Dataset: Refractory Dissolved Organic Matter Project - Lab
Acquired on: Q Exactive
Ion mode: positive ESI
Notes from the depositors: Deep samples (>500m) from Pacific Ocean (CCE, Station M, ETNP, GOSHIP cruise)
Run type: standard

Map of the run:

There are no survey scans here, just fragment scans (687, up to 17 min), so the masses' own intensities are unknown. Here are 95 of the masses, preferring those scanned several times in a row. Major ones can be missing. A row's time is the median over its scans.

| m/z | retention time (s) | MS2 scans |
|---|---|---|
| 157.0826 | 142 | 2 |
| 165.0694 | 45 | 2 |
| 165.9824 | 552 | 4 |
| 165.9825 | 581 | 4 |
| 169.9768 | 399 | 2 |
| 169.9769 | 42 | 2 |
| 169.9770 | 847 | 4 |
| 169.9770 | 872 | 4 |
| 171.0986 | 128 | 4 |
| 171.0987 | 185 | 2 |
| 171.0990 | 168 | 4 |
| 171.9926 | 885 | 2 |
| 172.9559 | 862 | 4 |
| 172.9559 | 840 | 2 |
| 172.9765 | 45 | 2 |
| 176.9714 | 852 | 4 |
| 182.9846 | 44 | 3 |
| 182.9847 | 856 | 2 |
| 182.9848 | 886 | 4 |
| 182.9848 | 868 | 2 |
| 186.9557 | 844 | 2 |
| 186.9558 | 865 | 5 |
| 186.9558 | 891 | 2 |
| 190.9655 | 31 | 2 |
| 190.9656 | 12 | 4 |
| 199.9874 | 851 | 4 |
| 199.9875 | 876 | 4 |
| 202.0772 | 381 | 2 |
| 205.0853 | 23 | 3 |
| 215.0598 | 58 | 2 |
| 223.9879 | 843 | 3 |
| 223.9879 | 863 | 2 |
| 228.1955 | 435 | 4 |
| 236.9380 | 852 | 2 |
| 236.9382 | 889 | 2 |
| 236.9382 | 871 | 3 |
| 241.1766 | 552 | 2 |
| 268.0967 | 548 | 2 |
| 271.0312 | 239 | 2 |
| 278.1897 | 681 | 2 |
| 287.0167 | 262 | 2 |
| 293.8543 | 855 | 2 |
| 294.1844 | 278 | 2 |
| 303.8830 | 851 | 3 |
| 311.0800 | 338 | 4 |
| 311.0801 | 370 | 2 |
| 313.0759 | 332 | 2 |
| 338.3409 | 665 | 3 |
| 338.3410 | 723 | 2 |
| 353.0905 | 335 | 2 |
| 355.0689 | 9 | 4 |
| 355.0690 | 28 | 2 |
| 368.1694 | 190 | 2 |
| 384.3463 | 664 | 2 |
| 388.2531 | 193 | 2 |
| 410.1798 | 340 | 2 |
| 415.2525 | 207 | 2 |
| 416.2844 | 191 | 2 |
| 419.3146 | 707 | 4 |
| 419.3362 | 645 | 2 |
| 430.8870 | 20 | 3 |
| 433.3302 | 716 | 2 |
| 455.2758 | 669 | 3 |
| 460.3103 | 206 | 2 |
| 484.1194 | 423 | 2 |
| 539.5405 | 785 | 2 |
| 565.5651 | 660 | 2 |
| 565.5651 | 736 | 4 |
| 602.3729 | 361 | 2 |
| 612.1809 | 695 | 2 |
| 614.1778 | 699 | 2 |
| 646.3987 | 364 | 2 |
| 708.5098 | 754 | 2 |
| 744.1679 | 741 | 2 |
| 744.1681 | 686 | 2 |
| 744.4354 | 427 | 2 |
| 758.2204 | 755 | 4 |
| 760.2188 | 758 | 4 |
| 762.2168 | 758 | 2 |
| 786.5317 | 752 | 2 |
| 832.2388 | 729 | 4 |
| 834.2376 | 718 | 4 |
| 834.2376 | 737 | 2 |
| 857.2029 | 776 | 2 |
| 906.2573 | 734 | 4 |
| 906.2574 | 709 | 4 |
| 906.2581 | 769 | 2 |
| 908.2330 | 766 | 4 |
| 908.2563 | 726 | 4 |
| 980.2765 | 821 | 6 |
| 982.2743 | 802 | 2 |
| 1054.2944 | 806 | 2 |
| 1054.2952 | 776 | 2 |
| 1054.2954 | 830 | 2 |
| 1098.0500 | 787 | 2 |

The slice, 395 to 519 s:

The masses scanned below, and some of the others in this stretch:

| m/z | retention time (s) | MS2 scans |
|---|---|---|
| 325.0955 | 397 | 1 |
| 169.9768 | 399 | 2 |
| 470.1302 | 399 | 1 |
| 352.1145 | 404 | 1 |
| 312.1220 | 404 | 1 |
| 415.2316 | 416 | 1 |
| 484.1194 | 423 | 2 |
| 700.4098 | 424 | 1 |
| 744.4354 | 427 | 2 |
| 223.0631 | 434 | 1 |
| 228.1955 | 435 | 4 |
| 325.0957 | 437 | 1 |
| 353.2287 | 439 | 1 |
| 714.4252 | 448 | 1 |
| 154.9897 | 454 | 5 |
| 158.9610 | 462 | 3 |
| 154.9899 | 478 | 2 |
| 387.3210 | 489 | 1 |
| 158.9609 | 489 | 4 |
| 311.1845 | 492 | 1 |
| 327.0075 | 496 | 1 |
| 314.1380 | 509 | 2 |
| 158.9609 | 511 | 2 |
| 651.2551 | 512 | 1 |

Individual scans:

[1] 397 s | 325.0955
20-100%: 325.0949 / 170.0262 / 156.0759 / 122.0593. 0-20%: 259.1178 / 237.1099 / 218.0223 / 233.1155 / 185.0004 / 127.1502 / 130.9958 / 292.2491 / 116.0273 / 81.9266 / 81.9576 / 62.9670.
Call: Likely formula C13H16N4O4S ([M+H]+, ion C13H17N4O4S+). Estimated probability 0.94. Likely class: Benzene and substituted derivatives.
Chance of each structure for C13H16N4O4S [M+H]+: CNc1ccc(S(=O)(=O)Nc2cc(OC)nc(OC)n2)cc1 (in silico), p=15%; something else, p=85%
Fragment ions: 116.0273 = C3H6N3S+; 122.0593 = C7H8NO+; 156.0759 = C6H10N3O2+; 170.0262 = C7H8NO2S+; 185.0004 = C6H5N2O3S+; 218.0223 = C6H8N3O4S+; 237.1099 = C11H15N3O3+•; 259.1178 = C13H15N4O2+; 325.0949 = C13H17N4O4S+ (precursor)

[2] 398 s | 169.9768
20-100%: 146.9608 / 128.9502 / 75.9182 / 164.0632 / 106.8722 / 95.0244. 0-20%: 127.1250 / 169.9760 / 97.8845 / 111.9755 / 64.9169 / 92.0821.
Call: Reads as inorganic or metal-containing ion. Estimated probability 0.65.

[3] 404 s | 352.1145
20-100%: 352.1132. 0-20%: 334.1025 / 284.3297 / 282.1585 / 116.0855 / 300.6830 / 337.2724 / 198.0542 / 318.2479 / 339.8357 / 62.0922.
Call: Losses from the precursor: H2O to 334.1025. Tentative formulas, best first: C15H18N3O7+ 0.21; C18H19NNaO5+ 0.16. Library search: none.

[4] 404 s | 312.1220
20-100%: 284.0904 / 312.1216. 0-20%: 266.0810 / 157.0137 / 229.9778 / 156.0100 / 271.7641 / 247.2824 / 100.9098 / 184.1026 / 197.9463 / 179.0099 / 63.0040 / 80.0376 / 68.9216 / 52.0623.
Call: Best ion formula, uncertain: C18H18NO4+. Estimated probability 0.79.
Fragment ions: 266.0810 = C16H12NO3+; 284.0904 = C16H14NO4+; 312.1216 = C18H18NO4+ (precursor)

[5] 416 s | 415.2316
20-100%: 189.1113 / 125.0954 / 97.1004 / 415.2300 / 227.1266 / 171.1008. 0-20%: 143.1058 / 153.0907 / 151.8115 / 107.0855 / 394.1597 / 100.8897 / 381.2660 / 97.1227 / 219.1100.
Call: Composition C21H35O8+; not identified further. Estimated probability 0.96.
Fragment ions: 97.1004 = C7H13+; 107.0855 = C8H11+; 125.0954 = C8H13O+; 143.1058 = C8H15O2+; 153.0907 = C9H13O2+; 171.1008 = C9H15O3+; 189.1113 = C9H17O4+; 227.1266 = C12H19O4+; 415.2300 = C21H35O8+ (precursor)

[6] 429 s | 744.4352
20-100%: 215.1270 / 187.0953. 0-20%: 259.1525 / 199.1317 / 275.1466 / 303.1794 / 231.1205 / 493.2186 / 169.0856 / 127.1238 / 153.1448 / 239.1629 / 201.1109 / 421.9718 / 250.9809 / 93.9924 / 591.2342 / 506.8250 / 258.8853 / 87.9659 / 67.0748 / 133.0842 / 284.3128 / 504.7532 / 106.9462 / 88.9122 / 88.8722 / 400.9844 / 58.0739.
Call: Likely formula C34H62O16 ([M+NH4]+, ion C34H66NO16+). This scan alone may not settle the call. Estimated probability 0.84.
Fragment ions: 169.0856 = C9H13O3+; 187.0953 = C9H15O4+; 199.1317 = C11H19O3+; 201.1109 = C10H17O4+; 215.1270 = C11H19O4+; 239.1629 = C14H23O3+; 259.1525 = C13H23O5+; 275.1466 = C13H23O6+; 303.1794 = C15H27O6+

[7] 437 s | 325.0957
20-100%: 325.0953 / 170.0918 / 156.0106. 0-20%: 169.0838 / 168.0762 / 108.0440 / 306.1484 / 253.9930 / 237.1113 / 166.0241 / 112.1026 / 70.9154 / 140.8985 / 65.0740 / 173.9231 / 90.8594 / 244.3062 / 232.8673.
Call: Likely formula C13H16N4O4S ([M+H]+, ion C13H17N4O4S+). Estimated probability 0.95. Likely class: Benzene and substituted derivatives.
Chance of each structure for C13H16N4O4S [M+H]+: COc1cc(N(C)S(=O)(=O)c2ccc(N)cc2)nc(OC)n1, p=13%; COCc1nc(NS(=O)(=O)c2ccc(N)cc2)cc(OC)n1, p=6%; COc1nc(C)nc(NS(=O)(=O)c2ccc(N)cc2)c1OC (in silico), p=3%; something else, p=78%
Fragment ions: 108.0440 = C6H6NO+; 156.0106 = C6H6NO2S+; 166.0241 = C6H4N3O3+; 168.0762 = C7H10N3O2+; 169.0838 = C7H11N3O2+•; 170.0918 = C7H12N3O2+; 325.0953 = C13H17N4O4S+ (precursor)

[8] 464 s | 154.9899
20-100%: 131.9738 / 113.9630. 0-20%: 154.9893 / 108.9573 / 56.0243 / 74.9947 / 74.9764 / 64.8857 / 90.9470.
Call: Reads as inorganic or metal-containing ion. Estimated probability 0.80.

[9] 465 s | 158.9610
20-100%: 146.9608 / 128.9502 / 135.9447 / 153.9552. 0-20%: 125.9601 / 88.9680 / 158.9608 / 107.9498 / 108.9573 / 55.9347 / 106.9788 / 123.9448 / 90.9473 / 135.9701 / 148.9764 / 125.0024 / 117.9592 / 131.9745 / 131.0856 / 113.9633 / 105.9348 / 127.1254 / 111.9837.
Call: Reads as inorganic or metal-containing ion. Estimated probability 0.80.

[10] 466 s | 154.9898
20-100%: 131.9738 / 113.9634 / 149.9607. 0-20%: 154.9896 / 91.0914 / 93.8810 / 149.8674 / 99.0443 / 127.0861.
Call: Reads as inorganic or metal-containing ion. Estimated probability 0.80.

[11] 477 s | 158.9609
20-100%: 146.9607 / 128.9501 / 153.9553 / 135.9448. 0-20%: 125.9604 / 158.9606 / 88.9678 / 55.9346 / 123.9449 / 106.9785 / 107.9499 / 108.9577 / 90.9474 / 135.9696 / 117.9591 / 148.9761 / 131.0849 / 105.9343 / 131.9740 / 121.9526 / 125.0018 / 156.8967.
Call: Reads as inorganic or metal-containing ion. Estimated probability 0.80.

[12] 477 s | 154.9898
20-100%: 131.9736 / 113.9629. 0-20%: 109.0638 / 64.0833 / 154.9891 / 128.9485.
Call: Reads as inorganic or metal-containing ion. Estimated probability 0.65.

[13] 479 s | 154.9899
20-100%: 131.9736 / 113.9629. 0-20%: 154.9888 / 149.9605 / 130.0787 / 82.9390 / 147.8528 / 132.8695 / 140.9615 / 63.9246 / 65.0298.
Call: Reads as inorganic or metal-containing ion. Estimated probability 0.65.

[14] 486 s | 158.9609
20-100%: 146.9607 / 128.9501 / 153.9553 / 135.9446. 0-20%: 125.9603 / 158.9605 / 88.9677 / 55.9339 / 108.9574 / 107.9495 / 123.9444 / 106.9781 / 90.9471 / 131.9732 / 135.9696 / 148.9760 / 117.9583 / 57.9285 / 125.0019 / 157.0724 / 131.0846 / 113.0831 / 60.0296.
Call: Reads as inorganic or metal-containing ion. Estimated probability 0.80.

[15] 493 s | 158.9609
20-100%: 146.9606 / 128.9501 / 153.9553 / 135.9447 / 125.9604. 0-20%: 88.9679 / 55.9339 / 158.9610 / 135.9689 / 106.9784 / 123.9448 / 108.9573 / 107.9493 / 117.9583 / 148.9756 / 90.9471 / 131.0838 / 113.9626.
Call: Reads as inorganic or metal-containing ion. Estimated probability 0.80.

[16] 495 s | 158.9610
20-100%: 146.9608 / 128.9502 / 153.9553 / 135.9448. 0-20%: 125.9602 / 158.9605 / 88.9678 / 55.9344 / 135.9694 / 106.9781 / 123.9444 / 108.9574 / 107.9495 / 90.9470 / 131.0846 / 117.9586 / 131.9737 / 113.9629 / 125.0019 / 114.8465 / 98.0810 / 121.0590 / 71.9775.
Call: Reads as inorganic or metal-containing ion. Estimated probability 0.80.

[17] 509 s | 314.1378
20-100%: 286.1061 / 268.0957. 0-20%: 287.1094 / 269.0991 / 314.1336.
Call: Likely Coumarin 314, CCOC(=O)c1cc2cc3c4c(c2oc1=O)CCCN4CCC3 (C18H19NO4, [M+H]+). Estimated probability 0.86. Likely class: Coumarins and derivatives.
Chance of each structure for C18H19NO4 [M+H]+: Coumarin 314, CCOC(=O)c1cc2cc3c4c(c2oc1=O)CCCN4CCC3, p=86%; something else, p=14%
Fragment ions: 268.0957 = C16H14NO3+; 286.1061 = C16H16NO4+; 314.1336 = C18H20NO4+ (precursor)

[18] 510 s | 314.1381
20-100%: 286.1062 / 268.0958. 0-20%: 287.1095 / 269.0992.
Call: Likely Coumarin 314, CCOC(=O)c1cc2cc3c4c(c2oc1=O)CCCN4CCC3 (C18H19NO4, [M+H]+). Estimated probability 0.86. Likely class: Coumarins and derivatives.
Chance of each structure for C18H19NO4 [M+H]+: Coumarin 314, CCOC(=O)c1cc2cc3c4c(c2oc1=O)CCCN4CCC3, p=86%; something else, p=14%
Fragment ions: 268.0958 = C16H14NO3+; 286.1062 = C16H16NO4+

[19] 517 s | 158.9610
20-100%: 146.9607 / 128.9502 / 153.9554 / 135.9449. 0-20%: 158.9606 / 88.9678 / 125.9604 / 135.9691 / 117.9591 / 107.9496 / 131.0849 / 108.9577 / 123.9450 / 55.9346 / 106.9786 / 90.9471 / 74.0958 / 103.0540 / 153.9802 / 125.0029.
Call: Reads as inorganic or metal-containing ion. Estimated probability 0.80.

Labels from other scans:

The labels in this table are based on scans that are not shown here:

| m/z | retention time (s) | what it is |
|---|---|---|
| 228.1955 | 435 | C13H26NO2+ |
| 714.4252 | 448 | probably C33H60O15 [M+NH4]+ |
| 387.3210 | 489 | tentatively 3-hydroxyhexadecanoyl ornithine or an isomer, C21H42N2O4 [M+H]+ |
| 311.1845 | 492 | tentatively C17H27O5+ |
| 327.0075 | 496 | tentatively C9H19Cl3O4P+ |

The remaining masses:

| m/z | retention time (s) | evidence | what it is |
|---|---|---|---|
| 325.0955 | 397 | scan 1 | probably C13H16N4O4S [M+H]+ |
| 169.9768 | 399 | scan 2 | probably an inorganic or metal-containing ion |
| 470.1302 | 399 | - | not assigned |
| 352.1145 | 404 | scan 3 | not assigned |
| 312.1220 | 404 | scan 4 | tentatively C18H18NO4+ |
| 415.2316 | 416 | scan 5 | C21H35O8+ |
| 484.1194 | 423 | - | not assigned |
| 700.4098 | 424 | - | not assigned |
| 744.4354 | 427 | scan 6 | probably C34H62O16 [M+NH4]+ |
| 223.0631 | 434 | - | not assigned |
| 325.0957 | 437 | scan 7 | probably C13H16N4O4S [M+H]+ |
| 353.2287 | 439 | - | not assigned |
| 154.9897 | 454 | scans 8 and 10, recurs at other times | probably an inorganic or metal-containing ion (perhaps background, or a peak's tail) |
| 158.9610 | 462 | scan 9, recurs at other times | probably an inorganic or metal-containing ion (perhaps background, or a peak's tail) |
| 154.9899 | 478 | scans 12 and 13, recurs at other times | probably an inorganic or metal-containing ion (perhaps background, or a peak's tail) |
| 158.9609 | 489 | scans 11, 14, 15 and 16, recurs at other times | probably an inorganic or metal-containing ion (perhaps background, or a peak's tail) |
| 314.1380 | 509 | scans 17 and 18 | likely Coumarin 314, C18H19NO4 [M+H]+, usually a lab contaminant |
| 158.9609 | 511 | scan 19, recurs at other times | probably an inorganic or metal-containing ion (perhaps background, or a peak's tail) |
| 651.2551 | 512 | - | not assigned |